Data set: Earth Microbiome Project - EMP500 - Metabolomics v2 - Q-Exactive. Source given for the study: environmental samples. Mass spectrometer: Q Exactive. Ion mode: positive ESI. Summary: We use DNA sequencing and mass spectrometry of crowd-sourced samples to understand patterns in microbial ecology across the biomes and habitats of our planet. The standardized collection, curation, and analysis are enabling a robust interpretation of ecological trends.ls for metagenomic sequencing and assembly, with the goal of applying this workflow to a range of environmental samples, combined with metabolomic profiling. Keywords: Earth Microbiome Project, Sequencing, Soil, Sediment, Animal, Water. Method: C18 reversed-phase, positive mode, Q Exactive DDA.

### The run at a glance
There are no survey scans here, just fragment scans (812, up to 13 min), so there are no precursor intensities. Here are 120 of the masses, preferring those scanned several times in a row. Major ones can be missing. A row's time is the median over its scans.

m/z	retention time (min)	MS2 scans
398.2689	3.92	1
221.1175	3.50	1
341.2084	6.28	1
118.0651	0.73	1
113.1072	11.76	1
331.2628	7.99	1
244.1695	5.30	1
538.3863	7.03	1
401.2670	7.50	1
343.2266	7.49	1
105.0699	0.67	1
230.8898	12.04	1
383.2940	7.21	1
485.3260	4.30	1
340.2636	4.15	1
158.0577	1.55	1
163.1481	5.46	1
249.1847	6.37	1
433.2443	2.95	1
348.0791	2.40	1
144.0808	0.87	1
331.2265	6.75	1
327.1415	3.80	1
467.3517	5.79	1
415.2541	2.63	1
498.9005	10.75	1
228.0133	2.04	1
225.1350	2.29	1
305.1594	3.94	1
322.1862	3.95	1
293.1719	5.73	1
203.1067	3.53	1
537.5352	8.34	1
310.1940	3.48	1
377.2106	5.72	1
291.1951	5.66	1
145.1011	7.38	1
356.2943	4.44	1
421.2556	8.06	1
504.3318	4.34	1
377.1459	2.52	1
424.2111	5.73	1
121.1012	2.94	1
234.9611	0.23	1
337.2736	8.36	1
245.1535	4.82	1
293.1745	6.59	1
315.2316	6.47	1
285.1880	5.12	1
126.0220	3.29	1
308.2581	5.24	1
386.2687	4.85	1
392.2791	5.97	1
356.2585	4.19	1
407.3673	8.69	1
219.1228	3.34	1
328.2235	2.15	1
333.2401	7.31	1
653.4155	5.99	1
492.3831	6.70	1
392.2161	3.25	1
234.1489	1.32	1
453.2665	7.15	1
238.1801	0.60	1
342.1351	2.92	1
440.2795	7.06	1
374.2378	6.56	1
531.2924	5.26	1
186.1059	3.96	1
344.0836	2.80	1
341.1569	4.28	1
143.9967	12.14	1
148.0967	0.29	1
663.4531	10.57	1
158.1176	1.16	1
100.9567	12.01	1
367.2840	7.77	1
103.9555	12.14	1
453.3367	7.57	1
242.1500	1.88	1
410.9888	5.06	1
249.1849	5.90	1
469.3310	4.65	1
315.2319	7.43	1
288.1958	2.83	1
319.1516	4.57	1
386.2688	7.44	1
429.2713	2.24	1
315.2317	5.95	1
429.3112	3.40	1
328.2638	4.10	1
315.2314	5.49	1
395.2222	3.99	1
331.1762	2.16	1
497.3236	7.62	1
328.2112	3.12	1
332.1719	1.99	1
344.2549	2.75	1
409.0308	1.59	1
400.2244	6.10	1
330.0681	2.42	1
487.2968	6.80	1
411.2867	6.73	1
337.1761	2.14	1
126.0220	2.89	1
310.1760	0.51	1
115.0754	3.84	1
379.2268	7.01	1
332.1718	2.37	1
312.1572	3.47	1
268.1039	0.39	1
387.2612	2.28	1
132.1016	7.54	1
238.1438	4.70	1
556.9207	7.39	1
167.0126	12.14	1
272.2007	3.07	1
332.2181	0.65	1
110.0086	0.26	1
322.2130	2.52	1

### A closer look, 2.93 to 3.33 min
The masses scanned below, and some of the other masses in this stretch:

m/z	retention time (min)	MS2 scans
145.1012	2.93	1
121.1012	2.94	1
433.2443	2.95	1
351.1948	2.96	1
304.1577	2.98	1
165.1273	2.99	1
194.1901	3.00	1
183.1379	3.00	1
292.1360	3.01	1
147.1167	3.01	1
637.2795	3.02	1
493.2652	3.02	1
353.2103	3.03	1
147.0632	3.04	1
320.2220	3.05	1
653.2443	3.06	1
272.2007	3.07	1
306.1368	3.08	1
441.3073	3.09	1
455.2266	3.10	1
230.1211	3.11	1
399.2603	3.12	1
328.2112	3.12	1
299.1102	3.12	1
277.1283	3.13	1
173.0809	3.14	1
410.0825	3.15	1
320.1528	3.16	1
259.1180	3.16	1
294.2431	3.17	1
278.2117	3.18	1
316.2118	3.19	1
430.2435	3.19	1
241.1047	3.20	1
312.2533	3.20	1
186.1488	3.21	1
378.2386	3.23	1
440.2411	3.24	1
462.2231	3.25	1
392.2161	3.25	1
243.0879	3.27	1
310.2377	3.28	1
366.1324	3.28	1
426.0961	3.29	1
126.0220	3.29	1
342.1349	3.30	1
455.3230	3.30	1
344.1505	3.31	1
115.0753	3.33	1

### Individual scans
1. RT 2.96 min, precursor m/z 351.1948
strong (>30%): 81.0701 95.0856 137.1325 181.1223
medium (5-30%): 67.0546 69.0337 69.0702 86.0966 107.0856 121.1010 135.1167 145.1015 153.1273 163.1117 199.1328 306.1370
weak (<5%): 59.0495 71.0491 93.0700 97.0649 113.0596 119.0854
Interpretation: Formula candidates: C23H27O3+, score 0.77; C15H31N2O5S+, score 0.19. Assuming C23H27O3+: fragments: 199.1328 C11H19O3+, 181.1223 C11H17O2+, 163.1117 C11H15O+, 153.1273 C10H17O+, 145.1015 C11H13+, 137.1325 C10H17+, 135.1167 C10H15+, 121.1010 C9H13+, 107.0856 C8H11+, 95.0856 C7H11+, 93.0700 C7H9+, 81.0701 C6H9+, 69.0702 C5H9+, 69.0337 C4H5O+, 67.0546 C5H7+. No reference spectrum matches.

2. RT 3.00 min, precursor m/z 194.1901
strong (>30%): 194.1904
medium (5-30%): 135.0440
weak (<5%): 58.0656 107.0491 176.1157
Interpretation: Ion formula probably C13H24N+.

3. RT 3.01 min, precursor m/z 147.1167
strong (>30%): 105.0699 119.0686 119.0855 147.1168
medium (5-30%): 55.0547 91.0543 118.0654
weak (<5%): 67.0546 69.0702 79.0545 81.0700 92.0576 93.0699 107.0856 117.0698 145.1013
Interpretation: Ion formula C11H15+; adduct and structure open. A better scan would help confirm this.

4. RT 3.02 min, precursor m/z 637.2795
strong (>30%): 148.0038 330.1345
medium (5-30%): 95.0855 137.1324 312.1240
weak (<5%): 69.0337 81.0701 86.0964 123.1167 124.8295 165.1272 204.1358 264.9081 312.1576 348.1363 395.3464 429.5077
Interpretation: Ion formula probably C26H50N2NaO10S2+. This ion alone may not settle the call.
Assigned peaks: m/z 137.1324 C10H17+ | m/z 95.0855 C7H11+ | m/z 81.0701 C6H9+

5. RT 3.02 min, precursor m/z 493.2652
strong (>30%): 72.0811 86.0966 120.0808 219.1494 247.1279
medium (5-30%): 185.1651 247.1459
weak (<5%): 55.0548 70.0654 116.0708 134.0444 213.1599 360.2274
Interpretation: Ion formula C24H37N4O7+; adduct and structure open.
Assigned peaks: m/z 247.1279 C10H19N2O5+ | m/z 219.1494 C13H19N2O+ | m/z 185.1651 C10H21N2O+ | m/z 120.0808 C8H10N+ | m/z 86.0966 C5H12N+ | m/z 72.0811 C4H10N+

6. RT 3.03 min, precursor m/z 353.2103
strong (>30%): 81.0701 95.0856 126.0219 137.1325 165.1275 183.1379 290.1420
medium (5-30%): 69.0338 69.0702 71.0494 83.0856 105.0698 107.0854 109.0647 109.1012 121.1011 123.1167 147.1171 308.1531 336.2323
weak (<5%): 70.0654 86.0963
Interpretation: Ion formula probably C23H29O3+. A better scan would help confirm this.
Assigned peaks: m/z 183.1379 C11H19O2+ | m/z 165.1275 C11H17O+ | m/z 147.1171 C11H15+ | m/z 137.1325 C10H17+ | m/z 123.1167 C9H15+ | m/z 121.1011 C9H13+ | m/z 109.1012 C8H13+ | m/z 109.0647 C7H9O+ | m/z 107.0854 C8H11+ | m/z 105.0698 C8H9+ | m/z 95.0856 C7H11+ | m/z 83.0856 C6H11+ | m/z 81.0701 C6H9+ | m/z 71.0494 C4H7O+ | m/z 69.0702 C5H9+ | m/z 69.0338 C4H5O+

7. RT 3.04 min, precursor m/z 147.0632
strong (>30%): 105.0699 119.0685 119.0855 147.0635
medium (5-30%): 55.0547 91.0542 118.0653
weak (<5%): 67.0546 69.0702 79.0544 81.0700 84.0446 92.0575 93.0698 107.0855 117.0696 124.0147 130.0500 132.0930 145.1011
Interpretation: Ion formula probably C9H8NO+. The selected precursor is its M+1 isotope peak.

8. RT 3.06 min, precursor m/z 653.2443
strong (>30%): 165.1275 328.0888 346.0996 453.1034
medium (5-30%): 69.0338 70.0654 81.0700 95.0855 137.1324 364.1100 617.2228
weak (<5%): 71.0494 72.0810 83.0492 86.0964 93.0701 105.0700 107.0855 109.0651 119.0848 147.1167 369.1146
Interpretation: Fragments with one fitting formula: 165.1275 C11H17O+, 137.1324 C10H17+, 95.0855 C7H11+, 81.0700 C6H9+, 70.0654 C4H8N+, 69.0338 C4H5O+. No formula scored well. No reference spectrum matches.

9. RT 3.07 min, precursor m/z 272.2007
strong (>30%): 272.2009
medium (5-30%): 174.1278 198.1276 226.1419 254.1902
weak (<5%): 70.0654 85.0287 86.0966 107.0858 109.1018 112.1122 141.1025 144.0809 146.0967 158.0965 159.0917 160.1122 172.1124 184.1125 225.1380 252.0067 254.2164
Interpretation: Ion formula C18H26NO+; adduct and structure open.
Assigned peaks: m/z 272.2009 precursor | m/z 254.1902 C18H24N+ loss of H2O | m/z 198.1276 C14H16N+ loss of C4H10O | m/z 184.1125 C13H14N+ loss of C5H12O | m/z 174.1278 C12H16N+ loss of C6H10O | m/z 172.1124 C12H14N+ | m/z 160.1122 C11H14N+ | m/z 158.0965 C11H12N+ | m/z 146.0967 C10H12N+ | m/z 144.0809 C10H10N+ | m/z 112.1122 C7H14N+ | m/z 107.0858 C8H11+ | m/z 86.0966 C5H12N+ | m/z 70.0654 C4H8N+

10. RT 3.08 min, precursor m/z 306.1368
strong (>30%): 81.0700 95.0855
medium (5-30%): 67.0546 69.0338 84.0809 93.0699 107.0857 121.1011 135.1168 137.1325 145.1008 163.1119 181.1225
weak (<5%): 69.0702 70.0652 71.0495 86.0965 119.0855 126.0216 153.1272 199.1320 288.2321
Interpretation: Tentatively the lipid FA 11:2;O amide of taurine (C13H23NO5S, [M+H]+).
Assigned peaks: m/z 181.1225 C11H17O2+ | m/z 163.1119 C11H15O+ | m/z 153.1272 C10H17O+ | m/z 145.1008 C11H13+ | m/z 137.1325 C10H17+ | m/z 135.1168 C10H15+ | m/z 121.1011 C9H13+ | m/z 107.0857 C8H11+ | m/z 95.0855 C7H11+ | m/z 93.0699 C7H9+ | m/z 84.0809 C5H10N+ | m/z 81.0700 C6H9+ | m/z 69.0702 C5H9+ | m/z 69.0338 C4H5O+ | m/z 67.0546 C5H7+

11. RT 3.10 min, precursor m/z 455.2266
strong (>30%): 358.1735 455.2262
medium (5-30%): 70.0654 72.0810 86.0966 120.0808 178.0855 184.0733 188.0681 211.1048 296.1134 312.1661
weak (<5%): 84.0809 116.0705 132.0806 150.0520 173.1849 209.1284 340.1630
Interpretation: Likely formula C22H32N4O5 ([M+Na]+, ion C22H32N4NaO5+).
Assigned peaks: m/z 455.2262 precursor | m/z 358.1735 C17H25N3NaO4+ loss of C5H7NO | m/z 340.1630 C17H23N3NaO3+ | m/z 296.1134 C15H17N2NaO3+• | m/z 211.1048 C8H16N2NaO3+ | m/z 209.1284 C11H17N2O2+ | m/z 188.0681 C9H11NNaO2+ | m/z 178.0855 C10H12NO2+ | m/z 150.0520 C6H9NNaO2+ | m/z 132.0806 C9H10N+ | m/z 120.0808 C8H10N+ | m/z 116.0705 C5H10NO2+ | m/z 86.0966 C5H12N+ | m/z 84.0809 C5H10N+ | m/z 72.0810 C4H10N+ | m/z 70.0654 C4H8N+

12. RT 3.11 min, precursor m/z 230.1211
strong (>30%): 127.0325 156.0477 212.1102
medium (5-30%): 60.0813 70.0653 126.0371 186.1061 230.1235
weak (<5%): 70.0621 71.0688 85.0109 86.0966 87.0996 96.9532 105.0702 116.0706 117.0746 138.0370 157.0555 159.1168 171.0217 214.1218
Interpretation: Ion formula C11H20NO2S+; adduct and structure open.
Assigned peaks: m/z 230.1235 precursor | m/z 212.1102 C11H18NOS+ loss of H2O | m/z 156.0477 C7H10NOS+ loss of C4H10O | m/z 126.0371 C6H8NS+ | m/z 70.0653 C4H8N+ | m/z 60.0813 C3H10N+

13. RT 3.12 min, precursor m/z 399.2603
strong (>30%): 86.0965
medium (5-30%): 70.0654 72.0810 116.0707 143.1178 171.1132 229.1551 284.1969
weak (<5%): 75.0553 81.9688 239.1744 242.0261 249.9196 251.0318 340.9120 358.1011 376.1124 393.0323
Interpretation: [M+H]+ of C19H34N4O5; a weak lead is Ile-Gly-Leu-Pro, CCC(C)C(N)C(=O)NCC(=O)NC(CC(C)C)C(=O)N1CCCC1C(=O)O or something close to it.
Assigned peaks: m/z 284.1969 C14H26N3O3+ | m/z 239.1744 C13H23N2O2+ | m/z 229.1551 C11H21N2O3+ | m/z 171.1132 C8H15N2O2+ | m/z 143.1178 C7H15N2O+ | m/z 116.0707 C5H10NO2+ | m/z 86.0965 C5H12N+ | m/z 72.0810 C4H10N+ | m/z 70.0654 C4H8N+

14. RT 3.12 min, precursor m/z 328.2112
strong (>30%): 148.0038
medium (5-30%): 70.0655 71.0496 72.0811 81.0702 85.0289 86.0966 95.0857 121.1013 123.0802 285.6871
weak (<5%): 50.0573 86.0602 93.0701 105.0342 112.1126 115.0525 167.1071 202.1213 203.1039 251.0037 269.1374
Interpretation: Ion formula probably C17H30NO5+. This spectrum alone may not be enough to confirm it.

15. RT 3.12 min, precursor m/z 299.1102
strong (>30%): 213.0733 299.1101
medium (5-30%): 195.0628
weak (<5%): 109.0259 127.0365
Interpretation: [M+Na]+ of C12H20O7, probably 3R-[3R-(3R-Hydroxybutyryloxy)-butyryloxy)buteric acid, CC(O)CC(=O)OC(C)CC(=O)OC(C)CC(=O)O.
Chance of each structure for C12H20O7 [M+Na]+: 3R-[3R-(3R-Hydroxybutyryloxy)-butyryloxy)buteric acid, CC(O)CC(=O)OC(C)CC(=O)OC(C)CC(=O)O (0.71) | not listed (0.29)
Assigned peaks: m/z 299.1101 precursor | m/z 213.0733 C8H14NaO5+ loss of C4H6O2 | m/z 195.0628 C8H12NaO4+ | m/z 127.0365 C4H8NaO3+

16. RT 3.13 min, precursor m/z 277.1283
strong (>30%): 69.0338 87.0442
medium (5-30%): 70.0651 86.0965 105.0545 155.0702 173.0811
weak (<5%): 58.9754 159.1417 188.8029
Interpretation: Appears at about the same time as scan 15, and together they fit one molecule, C12H20O7, as [M+Na]+ there and [M+H]+ here. From this scan alone: Fragments with one fitting formula: 155.0702 C8H11O3+, 105.0545 C4H9O3+, 87.0442 C4H7O2+, 86.0965 C5H12N+, 70.0651 C4H8N+, 69.0338 C4H5O+. No formula scored well. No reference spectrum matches.

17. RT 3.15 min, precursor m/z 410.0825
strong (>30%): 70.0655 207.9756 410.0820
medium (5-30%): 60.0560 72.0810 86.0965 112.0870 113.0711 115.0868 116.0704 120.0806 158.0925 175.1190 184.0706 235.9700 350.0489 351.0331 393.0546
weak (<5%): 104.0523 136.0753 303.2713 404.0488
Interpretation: Fragments with one fitting formula: 158.0925 C6H12N3O2+, 120.0806 C8H10N+, 116.0704 C5H10NO2+, 115.0868 C5H11N2O+, 113.0711 C5H9N2O+, 112.0870 C5H10N3+, 86.0965 C5H12N+, 72.0810 C4H10N+, 70.0655 C4H8N+. Formula candidates: C16H21BrN5O3+, score 0.10. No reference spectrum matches.

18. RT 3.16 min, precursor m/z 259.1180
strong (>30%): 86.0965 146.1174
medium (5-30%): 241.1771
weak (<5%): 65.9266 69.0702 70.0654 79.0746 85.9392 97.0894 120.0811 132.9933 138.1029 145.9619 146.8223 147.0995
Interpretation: Fragments with one fitting formula: 86.0965 C5H12N+. No formula scored well. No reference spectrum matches.

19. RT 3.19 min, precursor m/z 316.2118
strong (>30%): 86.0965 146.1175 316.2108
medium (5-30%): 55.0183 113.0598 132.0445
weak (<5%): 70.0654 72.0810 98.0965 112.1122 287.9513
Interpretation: Likely formula C16H29NO5 ([M+H]+, ion C16H30NO5+). A better scan would help confirm this.
Chance of each structure for C16H29NO5 [M+H]+: CC(C)CC(NC(=O)CCCCCCCCC(=O)O)C(=O)O (in silico) (0.08) | CCC(C)C(NC(=O)CCCCCCCCC(=O)O)C(=O)O (in silico) (0.04) | not listed (0.88)
Assigned peaks: m/z 316.2108 precursor | m/z 146.1175 C7H16NO2+ | m/z 132.0445 C8H6NO+ | m/z 113.0598 C6H9O2+ | m/z 86.0965 C5H12N+ | m/z 55.0183 C3H3O+

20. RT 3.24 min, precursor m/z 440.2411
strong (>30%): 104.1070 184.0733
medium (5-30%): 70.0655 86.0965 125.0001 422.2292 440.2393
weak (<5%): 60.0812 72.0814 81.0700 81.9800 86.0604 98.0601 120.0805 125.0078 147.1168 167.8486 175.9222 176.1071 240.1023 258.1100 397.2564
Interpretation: Tentatively the lipid PC 11:0 (C19H38NO8P, [M+H]+).
Assigned peaks: m/z 440.2393 precursor | m/z 422.2292 C19H37NO7P+ loss of H2O | m/z 184.0733 C5H15NO4P+ | m/z 125.0001 C2H6O4P+ | m/z 104.1070 C5H14NO+ | m/z 86.0965 C5H12N+ | m/z 70.0655 C4H8N+ | m/z 60.0812 C3H10N+

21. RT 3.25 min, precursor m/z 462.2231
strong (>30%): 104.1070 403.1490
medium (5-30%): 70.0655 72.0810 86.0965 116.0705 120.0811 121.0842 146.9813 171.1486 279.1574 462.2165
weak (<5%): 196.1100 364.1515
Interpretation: Comes out with scan 20, and together they fit one molecule, C19H38NO8P, as [M+H]+ there and [M+Na]+ here. Likely the lipid PC 11:0 (C19H38NO8P, [M+Na]+).
Assigned peaks: m/z 403.1490 C16H29NaO8P+ loss of C3H9N | m/z 364.1515 C15H27NO7P+ | m/z 279.1574 C14H24NaO4+ | m/z 146.9813 C2H5NaO4P+ | m/z 120.0811 C8H10N+ | m/z 116.0705 C5H10NO2+ | m/z 104.1070 C5H14NO+ | m/z 86.0965 C5H12N+ | m/z 72.0810 C4H10N+ | m/z 70.0655 C4H8N+

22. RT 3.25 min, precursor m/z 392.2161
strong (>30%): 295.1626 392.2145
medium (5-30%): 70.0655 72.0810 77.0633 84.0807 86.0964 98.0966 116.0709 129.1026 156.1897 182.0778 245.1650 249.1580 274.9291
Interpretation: Ion formula probably C18H31N3NaO5+.
Assigned peaks: m/z 392.2145 precursor | m/z 295.1626 C13H24N2NaO4+ loss of C5H7NO | m/z 249.1580 C12H22N2NaO2+ | m/z 245.1650 C15H21N2O+ | m/z 129.1026 C6H13N2O+ | m/z 116.0709 C5H10NO2+ | m/z 98.0966 C6H12N+ | m/z 86.0964 C5H12N+ | m/z 84.0807 C5H10N+ | m/z 72.0810 C4H10N+ | m/z 70.0655 C4H8N+

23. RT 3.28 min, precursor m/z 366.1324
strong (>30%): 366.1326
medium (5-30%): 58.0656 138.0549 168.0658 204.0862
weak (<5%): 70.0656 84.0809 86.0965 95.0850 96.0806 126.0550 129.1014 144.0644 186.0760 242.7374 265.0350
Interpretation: Fragments with one fitting formula: 168.0658 C8H10NO3+, 138.0549 C7H8NO2+, 126.0550 C6H8NO2+, 86.0965 C5H12N+, 70.0656 C4H8N+, 58.0656 C3H8N+. Formula candidates: C21H20NO5+, score 0.29. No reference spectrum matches.

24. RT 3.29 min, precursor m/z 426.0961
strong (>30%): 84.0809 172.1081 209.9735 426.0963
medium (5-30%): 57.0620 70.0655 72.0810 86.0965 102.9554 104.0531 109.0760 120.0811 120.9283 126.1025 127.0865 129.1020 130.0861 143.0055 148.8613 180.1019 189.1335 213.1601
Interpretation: Formula candidates: C17H20N3O8S+, score 0.74. If right, neutral C17H19N3O8S, [M+H]+. Assuming C17H20N3O8S+: peaks explained: 180.1019 C10H14NO2+, 172.1081 C7H14N3O2+, 130.0861 C6H12NO2+, 129.1020 C6H13N2O+, 127.0865 C6H11N2O+, 126.1025 C6H12N3+, 120.0811 C8H10N+, 109.0760 C6H9N2+, 104.0531 C4H10NS+, 86.0965 C5H12N+, 84.0809 C5H10N+, 72.0810 C4H10N+, 70.0655 C4H8N+. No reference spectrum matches.

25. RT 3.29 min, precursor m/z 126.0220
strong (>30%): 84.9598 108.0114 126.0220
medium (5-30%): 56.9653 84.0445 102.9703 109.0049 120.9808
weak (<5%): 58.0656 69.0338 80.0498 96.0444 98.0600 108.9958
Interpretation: Ion formula C2H8NO3S+; adduct and structure open. Some main peaks are unassigned, so the spectrum may be mixed.

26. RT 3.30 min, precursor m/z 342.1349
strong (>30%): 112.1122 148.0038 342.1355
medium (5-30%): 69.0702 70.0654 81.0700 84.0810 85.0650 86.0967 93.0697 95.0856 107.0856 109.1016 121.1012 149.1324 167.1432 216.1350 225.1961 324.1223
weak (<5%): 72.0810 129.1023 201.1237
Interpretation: Ion formula probably C19H20NO5+. A better scan would help confirm this.
Chance of each structure for C19H19NO5 [M+H]+: O=C1CC(c2ccc(O)cc2)Oc2cc(O)c(C3CCCN3)c(O)c21 (0.16) | O=C1c2c(cc(O)c(C3CCCN3)c2O)OCC1c1ccc(O)cc1 (in silico) (0.03) | not listed (0.81)
Assigned peaks: m/z 342.1355 precursor | m/z 324.1223 C19H18NO4+ loss of H2O | m/z 121.1012 C9H13+ | m/z 112.1122 C7H14N+ | m/z 109.1016 C8H13+ | m/z 107.0856 C8H11+ | m/z 95.0856 C7H11+ | m/z 93.0697 C7H9+ | m/z 86.0967 C5H12N+ | m/z 85.0650 C5H9O+ | m/z 84.0810 C5H10N+ | m/z 81.0700 C6H9+ | m/z 72.0810 C4H10N+ | m/z 70.0654 C4H8N+ | m/z 69.0702 C5H9+

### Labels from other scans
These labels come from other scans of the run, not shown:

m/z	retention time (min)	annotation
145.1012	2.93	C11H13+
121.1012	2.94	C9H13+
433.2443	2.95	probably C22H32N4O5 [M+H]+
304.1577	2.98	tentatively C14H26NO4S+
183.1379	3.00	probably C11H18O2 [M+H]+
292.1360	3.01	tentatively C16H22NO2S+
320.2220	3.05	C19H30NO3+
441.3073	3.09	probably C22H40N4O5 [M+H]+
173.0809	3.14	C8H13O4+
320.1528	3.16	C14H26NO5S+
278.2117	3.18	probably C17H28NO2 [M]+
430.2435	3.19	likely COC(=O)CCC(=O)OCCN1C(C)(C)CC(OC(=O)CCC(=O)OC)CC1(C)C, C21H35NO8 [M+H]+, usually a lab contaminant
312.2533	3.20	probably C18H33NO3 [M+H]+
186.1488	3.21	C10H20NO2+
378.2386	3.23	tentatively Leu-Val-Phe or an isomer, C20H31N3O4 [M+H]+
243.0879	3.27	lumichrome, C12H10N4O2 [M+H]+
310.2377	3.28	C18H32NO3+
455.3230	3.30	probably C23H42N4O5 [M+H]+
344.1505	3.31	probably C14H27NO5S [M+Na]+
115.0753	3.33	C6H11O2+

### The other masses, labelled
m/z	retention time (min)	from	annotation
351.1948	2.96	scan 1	unlabelled
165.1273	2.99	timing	probably [M+H-H2O]+ of the molecule that gives 183.1379 (C11H18O2)
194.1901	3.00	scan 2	tentatively C13H24N+
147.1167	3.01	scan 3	probably C11H15+
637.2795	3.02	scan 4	tentatively C26H50N2NaO10S2+
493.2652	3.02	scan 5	C24H37N4O7+
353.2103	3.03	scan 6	tentatively C23H29O3+
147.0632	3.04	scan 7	perhaps an isotope peak of C9H8NO+
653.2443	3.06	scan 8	unlabelled
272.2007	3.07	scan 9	C18H26NO+
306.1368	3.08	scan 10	tentatively FA 11:2;O amide of taurine, C13H23NO5S [M+H]+
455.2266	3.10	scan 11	probably C22H32N4O5 [M+Na]+
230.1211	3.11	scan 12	C11H20NO2S+
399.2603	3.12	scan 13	tentatively Ile-Gly-Leu-Pro or an isomer, C19H34N4O5 [M+H]+
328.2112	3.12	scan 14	tentatively C17H30NO5+
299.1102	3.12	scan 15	likely 3R-[3R-(3R-Hydroxybutyryloxy)-butyryloxy)buteric acid, C12H20O7 [M+Na]+
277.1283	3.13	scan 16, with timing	probably [M+H]+ of the molecule that gives 299.1102 (C12H20O7)
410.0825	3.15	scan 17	unlabelled
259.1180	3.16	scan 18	unlabelled
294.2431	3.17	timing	probably [M+H-H2O]+ of the molecule that gives 312.2533 (C18H33NO3)
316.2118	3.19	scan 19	probably C16H29NO5 [M+H]+
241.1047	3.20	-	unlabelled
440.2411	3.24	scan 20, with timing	probably [M+H]+ of the molecule that gives 462.2231 (likely PC 11:0)
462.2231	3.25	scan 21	likely PC 11:0, C19H38NO8P [M+Na]+
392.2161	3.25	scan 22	tentatively C18H31N3NaO5+
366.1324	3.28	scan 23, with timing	probably [M+2Na-H]+ of the molecule that gives 344.1505 (C14H27NO5S)
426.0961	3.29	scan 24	unlabelled
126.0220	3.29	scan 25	probably C2H8NO3S+ (the spectrum may be mixed)
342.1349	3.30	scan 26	tentatively C19H20NO5+

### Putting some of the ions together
- At 3.00 min, 2 masses probably come from one molecule, C11H18O2: 183.1379 [M+H]+ and 165.1273 [M+H-H2O]+.
- At 3.12 min, 2 masses probably come from one molecule, likely 3R-[3R-(3R-Hydroxybutyryloxy)-butyryloxy)buteric acid (C12H20O7): 299.1102 [M+Na]+ and 277.1283 [M+H]+.
- At 3.20 min, 2 masses probably come from one molecule, C18H33NO3: 312.2533 [M+H]+ and 294.2431 [M+H-H2O]+.
- At 3.25 min, 2 masses probably come from one molecule, likely PC 11:0 (C19H38NO8P): 462.2231 [M+Na]+ and 440.2411 [M+H]+.
- At 3.31 min, 2 masses probably come from one molecule, C14H27NO5S: 344.1505 [M+Na]+ and 366.1324 [M+2Na-H]+.